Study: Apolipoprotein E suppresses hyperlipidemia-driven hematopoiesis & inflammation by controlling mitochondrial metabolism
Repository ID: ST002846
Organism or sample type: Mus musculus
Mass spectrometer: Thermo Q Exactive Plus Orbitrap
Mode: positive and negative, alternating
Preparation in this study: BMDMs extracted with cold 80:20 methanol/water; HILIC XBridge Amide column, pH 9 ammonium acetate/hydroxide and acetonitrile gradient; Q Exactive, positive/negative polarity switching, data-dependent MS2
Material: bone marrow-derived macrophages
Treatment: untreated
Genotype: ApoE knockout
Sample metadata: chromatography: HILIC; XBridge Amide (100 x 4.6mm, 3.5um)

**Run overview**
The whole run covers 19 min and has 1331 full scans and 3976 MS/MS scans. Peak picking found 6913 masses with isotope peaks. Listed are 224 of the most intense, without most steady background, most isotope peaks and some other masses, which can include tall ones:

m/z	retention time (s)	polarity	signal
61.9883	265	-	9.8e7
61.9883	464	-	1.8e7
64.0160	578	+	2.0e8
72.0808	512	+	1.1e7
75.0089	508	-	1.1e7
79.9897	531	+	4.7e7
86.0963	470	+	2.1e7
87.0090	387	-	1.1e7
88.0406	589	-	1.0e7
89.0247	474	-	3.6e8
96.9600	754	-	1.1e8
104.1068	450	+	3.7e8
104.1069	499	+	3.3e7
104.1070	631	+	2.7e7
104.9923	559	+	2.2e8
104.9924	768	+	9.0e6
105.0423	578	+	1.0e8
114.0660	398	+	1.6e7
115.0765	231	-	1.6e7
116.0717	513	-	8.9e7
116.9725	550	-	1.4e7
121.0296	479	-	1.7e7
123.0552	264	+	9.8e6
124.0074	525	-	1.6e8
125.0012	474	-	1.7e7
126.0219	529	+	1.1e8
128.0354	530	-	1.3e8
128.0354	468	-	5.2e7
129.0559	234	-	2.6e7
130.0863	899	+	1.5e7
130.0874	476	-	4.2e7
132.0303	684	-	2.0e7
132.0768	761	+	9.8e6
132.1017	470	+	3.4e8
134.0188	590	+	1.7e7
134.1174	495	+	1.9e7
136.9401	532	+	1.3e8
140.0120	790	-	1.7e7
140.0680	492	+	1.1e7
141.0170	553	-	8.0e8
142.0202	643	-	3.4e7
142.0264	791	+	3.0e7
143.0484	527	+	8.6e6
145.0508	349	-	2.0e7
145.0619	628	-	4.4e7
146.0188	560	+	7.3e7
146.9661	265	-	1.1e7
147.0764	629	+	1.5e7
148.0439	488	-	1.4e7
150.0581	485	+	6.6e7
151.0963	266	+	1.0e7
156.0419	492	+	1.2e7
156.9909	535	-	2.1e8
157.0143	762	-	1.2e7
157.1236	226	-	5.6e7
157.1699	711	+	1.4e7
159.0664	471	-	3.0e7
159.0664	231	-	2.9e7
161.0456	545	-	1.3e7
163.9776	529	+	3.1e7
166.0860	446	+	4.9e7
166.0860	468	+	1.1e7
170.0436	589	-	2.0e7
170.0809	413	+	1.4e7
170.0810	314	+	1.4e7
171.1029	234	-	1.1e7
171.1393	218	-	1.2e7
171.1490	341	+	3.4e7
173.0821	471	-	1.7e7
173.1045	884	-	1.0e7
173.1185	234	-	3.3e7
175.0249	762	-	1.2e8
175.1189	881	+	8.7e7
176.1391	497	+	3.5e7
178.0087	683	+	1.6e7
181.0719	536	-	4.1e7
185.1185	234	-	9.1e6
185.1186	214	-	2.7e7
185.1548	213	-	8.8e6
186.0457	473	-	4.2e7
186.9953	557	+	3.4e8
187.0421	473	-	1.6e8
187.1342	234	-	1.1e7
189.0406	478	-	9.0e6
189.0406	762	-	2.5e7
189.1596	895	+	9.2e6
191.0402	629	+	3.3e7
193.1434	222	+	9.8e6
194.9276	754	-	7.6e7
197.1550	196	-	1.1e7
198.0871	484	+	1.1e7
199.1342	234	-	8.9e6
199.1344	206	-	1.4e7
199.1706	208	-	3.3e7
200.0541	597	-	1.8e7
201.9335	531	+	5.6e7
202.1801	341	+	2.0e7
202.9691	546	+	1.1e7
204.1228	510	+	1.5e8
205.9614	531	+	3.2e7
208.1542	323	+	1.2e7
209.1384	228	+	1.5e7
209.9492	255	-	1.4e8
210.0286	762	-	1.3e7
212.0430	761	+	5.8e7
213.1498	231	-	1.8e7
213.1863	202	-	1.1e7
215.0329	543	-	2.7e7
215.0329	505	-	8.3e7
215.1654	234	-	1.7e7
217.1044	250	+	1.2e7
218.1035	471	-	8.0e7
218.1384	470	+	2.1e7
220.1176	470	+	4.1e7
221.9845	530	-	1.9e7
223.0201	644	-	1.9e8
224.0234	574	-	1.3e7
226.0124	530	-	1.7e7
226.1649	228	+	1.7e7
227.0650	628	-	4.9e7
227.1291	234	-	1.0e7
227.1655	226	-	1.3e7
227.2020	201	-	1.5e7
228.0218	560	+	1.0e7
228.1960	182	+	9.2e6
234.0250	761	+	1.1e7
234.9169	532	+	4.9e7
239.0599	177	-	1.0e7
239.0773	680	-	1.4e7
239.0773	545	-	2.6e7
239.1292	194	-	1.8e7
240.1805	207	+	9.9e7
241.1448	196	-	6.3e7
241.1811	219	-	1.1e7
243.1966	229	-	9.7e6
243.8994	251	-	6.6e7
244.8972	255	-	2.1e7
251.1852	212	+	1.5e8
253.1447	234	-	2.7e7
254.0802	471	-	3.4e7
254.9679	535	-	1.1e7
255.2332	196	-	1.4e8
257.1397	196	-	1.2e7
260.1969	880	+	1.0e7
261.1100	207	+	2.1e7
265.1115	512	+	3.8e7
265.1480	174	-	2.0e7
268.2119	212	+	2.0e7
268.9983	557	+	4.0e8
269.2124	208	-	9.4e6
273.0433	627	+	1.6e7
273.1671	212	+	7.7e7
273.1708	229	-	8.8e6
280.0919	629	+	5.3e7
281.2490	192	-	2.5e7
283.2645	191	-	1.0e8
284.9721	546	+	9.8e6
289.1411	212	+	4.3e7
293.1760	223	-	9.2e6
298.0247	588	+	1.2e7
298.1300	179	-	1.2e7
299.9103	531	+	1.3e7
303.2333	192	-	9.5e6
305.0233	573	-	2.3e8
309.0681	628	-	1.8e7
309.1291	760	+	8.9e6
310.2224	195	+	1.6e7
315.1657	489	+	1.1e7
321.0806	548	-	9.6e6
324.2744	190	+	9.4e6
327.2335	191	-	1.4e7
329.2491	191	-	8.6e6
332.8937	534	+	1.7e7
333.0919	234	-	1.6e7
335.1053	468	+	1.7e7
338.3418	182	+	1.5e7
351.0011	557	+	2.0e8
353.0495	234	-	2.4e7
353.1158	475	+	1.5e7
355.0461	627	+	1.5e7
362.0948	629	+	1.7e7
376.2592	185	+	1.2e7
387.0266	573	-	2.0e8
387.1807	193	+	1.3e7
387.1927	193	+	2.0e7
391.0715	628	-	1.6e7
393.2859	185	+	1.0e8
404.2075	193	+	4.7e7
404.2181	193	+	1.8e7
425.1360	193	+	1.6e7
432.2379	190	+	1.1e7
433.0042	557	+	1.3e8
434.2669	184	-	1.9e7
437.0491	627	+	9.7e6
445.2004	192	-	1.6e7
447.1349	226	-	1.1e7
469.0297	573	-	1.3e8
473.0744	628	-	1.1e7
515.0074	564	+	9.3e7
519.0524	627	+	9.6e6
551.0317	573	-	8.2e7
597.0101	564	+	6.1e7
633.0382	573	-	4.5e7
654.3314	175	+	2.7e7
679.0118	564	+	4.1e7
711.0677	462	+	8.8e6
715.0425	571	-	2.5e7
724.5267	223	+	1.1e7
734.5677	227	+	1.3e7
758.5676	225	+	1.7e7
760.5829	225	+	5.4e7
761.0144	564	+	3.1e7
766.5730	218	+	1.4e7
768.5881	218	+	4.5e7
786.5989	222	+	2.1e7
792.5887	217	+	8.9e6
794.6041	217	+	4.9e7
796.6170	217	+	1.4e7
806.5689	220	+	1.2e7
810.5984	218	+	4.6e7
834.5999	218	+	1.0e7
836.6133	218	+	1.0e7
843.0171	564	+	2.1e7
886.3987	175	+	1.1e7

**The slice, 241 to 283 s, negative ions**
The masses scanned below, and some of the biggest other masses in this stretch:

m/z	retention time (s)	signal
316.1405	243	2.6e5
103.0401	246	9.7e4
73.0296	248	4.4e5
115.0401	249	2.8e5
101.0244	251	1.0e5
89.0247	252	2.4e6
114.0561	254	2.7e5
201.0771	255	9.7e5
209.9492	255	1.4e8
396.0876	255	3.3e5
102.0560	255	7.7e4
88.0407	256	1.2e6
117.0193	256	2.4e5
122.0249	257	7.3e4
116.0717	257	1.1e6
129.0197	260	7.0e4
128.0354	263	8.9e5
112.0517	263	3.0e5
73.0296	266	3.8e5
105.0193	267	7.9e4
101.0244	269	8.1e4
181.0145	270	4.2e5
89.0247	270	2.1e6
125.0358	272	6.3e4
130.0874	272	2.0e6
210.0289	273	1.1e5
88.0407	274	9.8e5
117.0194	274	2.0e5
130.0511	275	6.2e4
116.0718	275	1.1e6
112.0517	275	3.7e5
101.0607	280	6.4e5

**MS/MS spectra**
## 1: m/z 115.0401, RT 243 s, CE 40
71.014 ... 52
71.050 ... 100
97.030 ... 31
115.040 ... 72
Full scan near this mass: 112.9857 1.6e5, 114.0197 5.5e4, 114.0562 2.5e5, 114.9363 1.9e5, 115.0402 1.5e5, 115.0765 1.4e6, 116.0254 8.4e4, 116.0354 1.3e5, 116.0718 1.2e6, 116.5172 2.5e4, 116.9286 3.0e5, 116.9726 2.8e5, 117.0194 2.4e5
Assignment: C5H7O3-; most likely C5H8O3 as [M-H]-. No structure assigned.
Structure candidates for C5H8O3 [M-H]-, most likely first: Levulinic acid, CC(=O)CCC(=O)O 0.17; 5-oxopentanoate, O=CCCCC(=O)O 0.15; other 0.68
Assigned peaks: 115.040 C5H7O3- (precursor); 97.030 C5H5O2- (loss of H2O); 71.050 C4H7O- (loss of CO2); 71.014 C3H3O2- (loss of C2H4O)

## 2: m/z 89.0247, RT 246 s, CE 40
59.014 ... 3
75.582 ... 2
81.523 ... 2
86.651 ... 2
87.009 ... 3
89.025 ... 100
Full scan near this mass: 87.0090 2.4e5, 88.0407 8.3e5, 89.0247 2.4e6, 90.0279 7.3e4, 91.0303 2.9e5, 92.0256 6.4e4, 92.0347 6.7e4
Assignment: C3H5O3-; most likely C3H6O3 as [M-H]-. No structure assigned.

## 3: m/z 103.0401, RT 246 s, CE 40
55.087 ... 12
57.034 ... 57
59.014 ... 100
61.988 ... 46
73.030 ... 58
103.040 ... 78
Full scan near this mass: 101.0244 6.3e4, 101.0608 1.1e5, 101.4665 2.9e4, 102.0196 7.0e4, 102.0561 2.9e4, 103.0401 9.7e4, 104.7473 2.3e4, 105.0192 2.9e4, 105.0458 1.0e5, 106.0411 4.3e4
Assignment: Composition C4H7O3-; not identified further.
Assigned peaks: 103.040 C4H7O3- (precursor); 73.030 C3H5O2- (loss of CH2O); 59.014 C2H3O2- (loss of C2H4O); 57.034 C3H5O- (loss of CH2O2)

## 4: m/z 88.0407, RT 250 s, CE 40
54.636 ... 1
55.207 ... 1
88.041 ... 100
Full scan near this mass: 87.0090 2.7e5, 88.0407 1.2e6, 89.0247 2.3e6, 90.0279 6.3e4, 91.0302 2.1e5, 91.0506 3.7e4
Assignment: Ion formula probably C3H6NO2-. A better scan would help confirm this.

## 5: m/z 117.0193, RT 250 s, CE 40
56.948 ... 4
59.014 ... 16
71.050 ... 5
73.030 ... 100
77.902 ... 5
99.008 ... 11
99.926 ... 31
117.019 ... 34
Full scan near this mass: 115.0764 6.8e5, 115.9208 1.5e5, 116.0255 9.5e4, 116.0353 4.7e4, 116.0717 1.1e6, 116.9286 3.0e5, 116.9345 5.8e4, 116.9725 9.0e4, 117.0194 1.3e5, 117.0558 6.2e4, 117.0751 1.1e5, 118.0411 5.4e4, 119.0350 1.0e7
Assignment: Composition C4H5O4-; not identified further.
Assigned peaks: 117.019 C4H5O4- (precursor); 99.008 C4H3O3- (loss of H2O); 73.030 C3H5O2- (loss of CO2); 59.014 C2H3O2- (loss of C2H2O2)

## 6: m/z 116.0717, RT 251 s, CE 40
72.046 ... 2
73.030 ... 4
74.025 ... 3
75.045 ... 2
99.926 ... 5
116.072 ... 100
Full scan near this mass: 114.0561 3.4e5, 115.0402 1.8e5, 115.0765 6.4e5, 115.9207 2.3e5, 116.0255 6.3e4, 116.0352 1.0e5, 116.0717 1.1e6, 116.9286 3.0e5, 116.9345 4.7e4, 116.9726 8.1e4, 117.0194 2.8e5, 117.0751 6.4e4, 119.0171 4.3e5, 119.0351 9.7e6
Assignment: Composition C5H10NO2-; not identified further.
Assigned peaks: 116.072 C5H10NO2- (precursor); 75.045 C3H7O2- (loss of C2H3N); 74.025 C2H4NO2- (loss of C3H6); 73.030 C3H5O2- (loss of C2H5N); 72.046 C3H6NO- (loss of C2H4O)

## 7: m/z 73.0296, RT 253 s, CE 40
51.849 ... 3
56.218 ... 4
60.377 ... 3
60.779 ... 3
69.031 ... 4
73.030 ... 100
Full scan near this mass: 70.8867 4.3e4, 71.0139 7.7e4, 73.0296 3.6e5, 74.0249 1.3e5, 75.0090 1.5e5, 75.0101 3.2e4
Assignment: Ion formula probably C3H5O2-. A better scan would help confirm this.

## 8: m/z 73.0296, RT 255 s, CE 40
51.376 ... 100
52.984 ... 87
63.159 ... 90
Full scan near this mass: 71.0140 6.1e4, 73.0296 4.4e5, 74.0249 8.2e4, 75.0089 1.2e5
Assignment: Ion formula probably C3H5O2-. A better scan would help confirm this. Some main peaks are unassigned, so the spectrum may be mixed.

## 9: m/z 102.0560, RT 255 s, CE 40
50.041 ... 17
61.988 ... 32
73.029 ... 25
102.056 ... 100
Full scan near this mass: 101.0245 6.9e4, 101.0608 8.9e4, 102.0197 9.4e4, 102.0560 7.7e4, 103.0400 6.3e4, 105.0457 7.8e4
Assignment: Composition C4H8NO2-; not identified further. The spectrum may be mixed.

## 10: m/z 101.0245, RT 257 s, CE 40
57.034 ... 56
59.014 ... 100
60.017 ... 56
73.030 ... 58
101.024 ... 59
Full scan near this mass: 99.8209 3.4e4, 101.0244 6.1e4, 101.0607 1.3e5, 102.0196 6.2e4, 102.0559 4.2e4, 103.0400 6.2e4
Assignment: Composition C4H5O3-; not identified further.
Assigned peaks: 101.024 C4H5O3- (precursor); 73.030 C3H5O2- (loss of CO); 59.014 C2H3O2- (loss of C2H2O); 57.034 C3H5O- (loss of CO2)

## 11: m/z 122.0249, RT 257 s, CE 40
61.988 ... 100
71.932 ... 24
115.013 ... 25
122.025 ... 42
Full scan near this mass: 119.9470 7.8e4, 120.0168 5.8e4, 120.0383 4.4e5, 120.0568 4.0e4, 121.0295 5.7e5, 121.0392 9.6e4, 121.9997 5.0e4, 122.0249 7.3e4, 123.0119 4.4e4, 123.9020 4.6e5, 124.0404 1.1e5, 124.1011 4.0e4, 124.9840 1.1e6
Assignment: Ion formula probably C6H4NO2-. A better scan would help confirm this. Some main peaks are unassigned, so the spectrum may be mixed.

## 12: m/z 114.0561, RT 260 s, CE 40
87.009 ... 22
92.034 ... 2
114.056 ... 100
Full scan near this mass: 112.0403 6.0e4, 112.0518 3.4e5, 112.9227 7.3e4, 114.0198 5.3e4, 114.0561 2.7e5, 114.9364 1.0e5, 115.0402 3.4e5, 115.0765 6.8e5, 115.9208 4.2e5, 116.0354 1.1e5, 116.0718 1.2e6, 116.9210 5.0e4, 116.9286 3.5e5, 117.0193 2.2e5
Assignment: Ion formula probably C5H8NO2-. A better scan would help confirm this.

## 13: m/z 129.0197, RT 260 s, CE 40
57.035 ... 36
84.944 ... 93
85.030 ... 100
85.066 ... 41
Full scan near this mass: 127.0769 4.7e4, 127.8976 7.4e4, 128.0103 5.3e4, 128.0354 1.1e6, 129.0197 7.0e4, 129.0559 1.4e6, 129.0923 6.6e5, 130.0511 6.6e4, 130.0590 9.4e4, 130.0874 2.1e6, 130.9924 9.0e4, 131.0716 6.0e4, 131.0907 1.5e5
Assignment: Composition C5H5O4-; not identified further.
Structure candidates for C5H6O4 [M-H]-, most likely first: Acetylpyruvic acid, CC(=O)CC(=O)C(=O)O 0.34; 4,5-dihydroxy-3-methyl-3H-furan-2-one, CC1C(=O)OC(O)=C1O 0.06; other 0.60
Assigned peaks: 85.030 C4H5O2- (loss of CO2); 57.035 C3H5O- (loss of C2O3)

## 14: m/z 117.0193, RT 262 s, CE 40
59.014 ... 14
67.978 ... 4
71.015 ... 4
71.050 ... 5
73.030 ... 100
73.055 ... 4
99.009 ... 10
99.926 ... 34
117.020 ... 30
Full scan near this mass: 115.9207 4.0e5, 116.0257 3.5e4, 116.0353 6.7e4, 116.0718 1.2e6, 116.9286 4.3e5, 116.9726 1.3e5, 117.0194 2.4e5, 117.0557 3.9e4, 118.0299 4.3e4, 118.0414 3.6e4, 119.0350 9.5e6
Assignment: Composition C4H5O4-; not identified further.
Assigned peaks: 117.020 C4H5O4- (precursor); 99.009 C4H3O3- (loss of H2O); 73.030 C3H5O2- (loss of CO2); 59.014 C2H3O2- (loss of C2H2O2)

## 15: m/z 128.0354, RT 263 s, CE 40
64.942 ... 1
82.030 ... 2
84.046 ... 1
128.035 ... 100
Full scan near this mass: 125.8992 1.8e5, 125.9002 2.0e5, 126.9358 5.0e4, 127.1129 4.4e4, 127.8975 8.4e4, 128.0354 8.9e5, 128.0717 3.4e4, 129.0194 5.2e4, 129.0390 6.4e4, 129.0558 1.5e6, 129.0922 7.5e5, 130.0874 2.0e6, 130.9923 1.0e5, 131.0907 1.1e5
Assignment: Composition C5H6NO3-; not identified further.
Assigned peaks: 128.035 C5H6NO3- (precursor); 84.046 C4H6NO- (loss of CO2); 82.030 C4H4NO- (loss of CH2O2)

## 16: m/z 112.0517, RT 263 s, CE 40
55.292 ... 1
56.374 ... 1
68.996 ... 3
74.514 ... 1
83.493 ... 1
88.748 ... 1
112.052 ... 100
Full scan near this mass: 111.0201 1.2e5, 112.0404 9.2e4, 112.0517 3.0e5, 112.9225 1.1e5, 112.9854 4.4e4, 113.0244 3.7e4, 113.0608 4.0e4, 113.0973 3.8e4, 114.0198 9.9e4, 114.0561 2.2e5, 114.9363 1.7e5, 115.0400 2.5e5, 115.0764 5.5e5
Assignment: Composition C4H6N3O-; not identified further. A better scan would help confirm this.

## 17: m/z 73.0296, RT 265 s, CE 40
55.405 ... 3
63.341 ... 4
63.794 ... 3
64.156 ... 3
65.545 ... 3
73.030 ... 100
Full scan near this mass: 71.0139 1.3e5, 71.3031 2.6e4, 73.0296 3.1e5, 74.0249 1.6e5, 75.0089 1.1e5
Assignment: Ion formula probably C3H5O2-. A better scan would help confirm this.

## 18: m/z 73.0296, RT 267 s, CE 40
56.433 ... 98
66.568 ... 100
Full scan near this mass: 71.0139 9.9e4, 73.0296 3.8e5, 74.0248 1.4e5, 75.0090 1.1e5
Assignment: Ion formula probably C3H5O2-. A better scan would help confirm this. Some main peaks are unassigned, so the spectrum may be mixed.

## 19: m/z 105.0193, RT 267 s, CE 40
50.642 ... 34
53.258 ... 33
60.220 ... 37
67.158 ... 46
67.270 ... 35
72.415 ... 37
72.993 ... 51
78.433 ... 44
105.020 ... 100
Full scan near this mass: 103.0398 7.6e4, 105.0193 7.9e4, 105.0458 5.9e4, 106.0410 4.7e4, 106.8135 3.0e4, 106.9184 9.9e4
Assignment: Composition C3H5O4-; not identified further. A better scan would help confirm this.

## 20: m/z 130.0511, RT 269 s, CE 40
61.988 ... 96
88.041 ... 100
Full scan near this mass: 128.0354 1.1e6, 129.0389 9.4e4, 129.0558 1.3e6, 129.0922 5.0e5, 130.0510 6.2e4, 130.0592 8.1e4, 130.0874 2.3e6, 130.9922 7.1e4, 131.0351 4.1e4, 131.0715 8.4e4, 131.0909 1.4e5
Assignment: Composition C5H8NO3-; not identified further. Class: Carboxylic acids and derivatives.
Assigned peaks: 88.041 C3H6NO2- (loss of C2H2O)

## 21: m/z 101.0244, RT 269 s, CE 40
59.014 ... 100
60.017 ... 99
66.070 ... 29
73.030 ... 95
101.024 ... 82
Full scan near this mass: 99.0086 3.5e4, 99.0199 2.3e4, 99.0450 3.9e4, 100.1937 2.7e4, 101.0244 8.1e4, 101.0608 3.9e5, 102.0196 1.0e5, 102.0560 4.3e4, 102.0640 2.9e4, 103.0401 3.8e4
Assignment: Composition C4H5O3-; not identified further.
Assigned peaks: 101.024 C4H5O3- (precursor); 73.030 C3H5O2- (loss of CO); 59.014 C2H3O2- (loss of C2H2O)

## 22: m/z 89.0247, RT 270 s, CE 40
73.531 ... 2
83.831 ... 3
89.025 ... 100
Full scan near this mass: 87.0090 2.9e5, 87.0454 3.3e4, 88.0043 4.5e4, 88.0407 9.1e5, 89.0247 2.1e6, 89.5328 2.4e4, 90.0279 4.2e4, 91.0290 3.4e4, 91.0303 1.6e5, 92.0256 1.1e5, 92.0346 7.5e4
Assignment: Ion formula probably C3H5O3-. A better scan would help confirm this.

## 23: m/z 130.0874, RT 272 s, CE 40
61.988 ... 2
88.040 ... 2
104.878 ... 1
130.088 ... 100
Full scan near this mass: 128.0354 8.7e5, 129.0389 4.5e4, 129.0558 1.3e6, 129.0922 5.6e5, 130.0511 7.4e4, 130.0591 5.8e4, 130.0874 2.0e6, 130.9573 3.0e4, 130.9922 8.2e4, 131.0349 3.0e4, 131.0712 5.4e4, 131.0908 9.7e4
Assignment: Composition C6H12NO2-; not identified further.

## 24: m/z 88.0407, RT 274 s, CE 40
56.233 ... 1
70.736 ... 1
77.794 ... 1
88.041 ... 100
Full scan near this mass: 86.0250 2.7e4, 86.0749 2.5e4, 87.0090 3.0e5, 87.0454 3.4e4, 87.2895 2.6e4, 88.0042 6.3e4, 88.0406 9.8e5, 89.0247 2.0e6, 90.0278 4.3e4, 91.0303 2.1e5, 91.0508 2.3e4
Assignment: Ion formula probably C3H6NO2-. A better scan would help confirm this.

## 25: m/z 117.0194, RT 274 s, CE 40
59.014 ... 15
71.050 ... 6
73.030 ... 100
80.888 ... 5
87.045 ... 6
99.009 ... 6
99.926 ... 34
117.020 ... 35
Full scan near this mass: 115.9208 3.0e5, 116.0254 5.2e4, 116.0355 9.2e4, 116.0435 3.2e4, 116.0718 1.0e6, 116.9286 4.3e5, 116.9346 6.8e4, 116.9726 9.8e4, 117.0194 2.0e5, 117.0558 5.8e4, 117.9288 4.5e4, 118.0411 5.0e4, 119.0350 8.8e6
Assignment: Composition C4H5O4-; not identified further.
Assigned peaks: 117.020 C4H5O4- (precursor); 99.009 C4H3O3- (loss of H2O); 73.030 C3H5O2- (loss of CO2); 59.014 C2H3O2- (loss of C2H2O2)

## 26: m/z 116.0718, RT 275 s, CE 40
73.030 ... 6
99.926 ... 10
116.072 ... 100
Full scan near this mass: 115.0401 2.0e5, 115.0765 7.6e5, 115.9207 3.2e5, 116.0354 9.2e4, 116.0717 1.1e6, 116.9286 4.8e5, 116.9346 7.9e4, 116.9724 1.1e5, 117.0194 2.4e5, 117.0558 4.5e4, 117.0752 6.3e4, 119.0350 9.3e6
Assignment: Composition C5H10NO2-; not identified further. A better scan would help confirm this.

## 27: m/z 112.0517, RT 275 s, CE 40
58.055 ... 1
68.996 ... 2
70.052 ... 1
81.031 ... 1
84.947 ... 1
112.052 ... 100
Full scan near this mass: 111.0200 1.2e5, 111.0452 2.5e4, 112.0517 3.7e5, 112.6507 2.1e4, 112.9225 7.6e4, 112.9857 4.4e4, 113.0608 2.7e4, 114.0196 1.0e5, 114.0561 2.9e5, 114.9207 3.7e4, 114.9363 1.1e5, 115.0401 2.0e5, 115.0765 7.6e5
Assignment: C4H6N3O-; most likely C4H7N3O as [M-H]-. No structure assigned.

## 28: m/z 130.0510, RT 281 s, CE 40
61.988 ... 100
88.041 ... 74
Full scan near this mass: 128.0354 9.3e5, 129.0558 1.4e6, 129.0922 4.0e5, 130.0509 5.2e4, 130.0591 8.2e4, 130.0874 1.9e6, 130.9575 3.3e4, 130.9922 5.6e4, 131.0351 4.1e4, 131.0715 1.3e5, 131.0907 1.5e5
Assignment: Composition C5H8NO3-; not identified further.
Assigned peaks: 88.041 C3H6NO2- (loss of C2H2O)

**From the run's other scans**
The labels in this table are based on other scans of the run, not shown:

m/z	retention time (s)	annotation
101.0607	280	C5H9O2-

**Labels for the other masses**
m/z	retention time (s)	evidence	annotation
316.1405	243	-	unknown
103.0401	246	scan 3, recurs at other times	C4H7O3- (perhaps background, or a peak's tail)
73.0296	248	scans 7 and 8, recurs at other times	tentatively C3H5O2- (perhaps background, or a peak's tail)
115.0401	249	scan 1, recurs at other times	probably C5H8O3 [M-H]- (perhaps background, or a peak's tail)
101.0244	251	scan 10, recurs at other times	C4H5O3- (perhaps background, or a peak's tail)
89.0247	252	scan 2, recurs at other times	probably C3H6O3 [M-H]- (perhaps background, or a peak's tail)
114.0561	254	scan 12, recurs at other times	tentatively C5H8NO2- (perhaps background, or a peak's tail)
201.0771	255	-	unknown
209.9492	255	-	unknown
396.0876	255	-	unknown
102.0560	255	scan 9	probably C4H8NO2- (the spectrum may be mixed)
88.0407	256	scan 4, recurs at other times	tentatively C3H6NO2- (perhaps background, or a peak's tail)
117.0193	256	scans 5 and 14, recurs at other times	C4H5O4- (perhaps background, or a peak's tail)
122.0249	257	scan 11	tentatively C6H4NO2- (the spectrum may be mixed)
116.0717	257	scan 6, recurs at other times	C5H10NO2- (perhaps background, or a peak's tail)
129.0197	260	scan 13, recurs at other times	C5H5O4- (perhaps background, or a peak's tail)
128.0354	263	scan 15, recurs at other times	C5H6NO3- (perhaps background, or a peak's tail)
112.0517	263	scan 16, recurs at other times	probably C4H6N3O- (perhaps background, or a peak's tail)
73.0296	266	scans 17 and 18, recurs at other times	tentatively C3H5O2- (perhaps background, or a peak's tail)
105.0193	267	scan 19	probably C3H5O4-
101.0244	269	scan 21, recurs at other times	C4H5O3- (perhaps background, or a peak's tail)
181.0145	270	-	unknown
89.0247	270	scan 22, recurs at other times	tentatively C3H5O3- (perhaps background, or a peak's tail)
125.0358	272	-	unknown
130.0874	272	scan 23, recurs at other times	probably C6H12NO2- (perhaps background, or a peak's tail)
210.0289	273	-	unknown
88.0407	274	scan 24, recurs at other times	tentatively C3H6NO2- (perhaps background, or a peak's tail)
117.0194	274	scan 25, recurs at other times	C4H5O4- (perhaps background, or a peak's tail)
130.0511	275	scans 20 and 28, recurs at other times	C5H8NO3- (perhaps background, or a peak's tail)
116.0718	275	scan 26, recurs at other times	probably C5H10NO2- (perhaps background, or a peak's tail)
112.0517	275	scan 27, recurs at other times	probably C4H7N3O [M-H]- (perhaps background, or a peak's tail)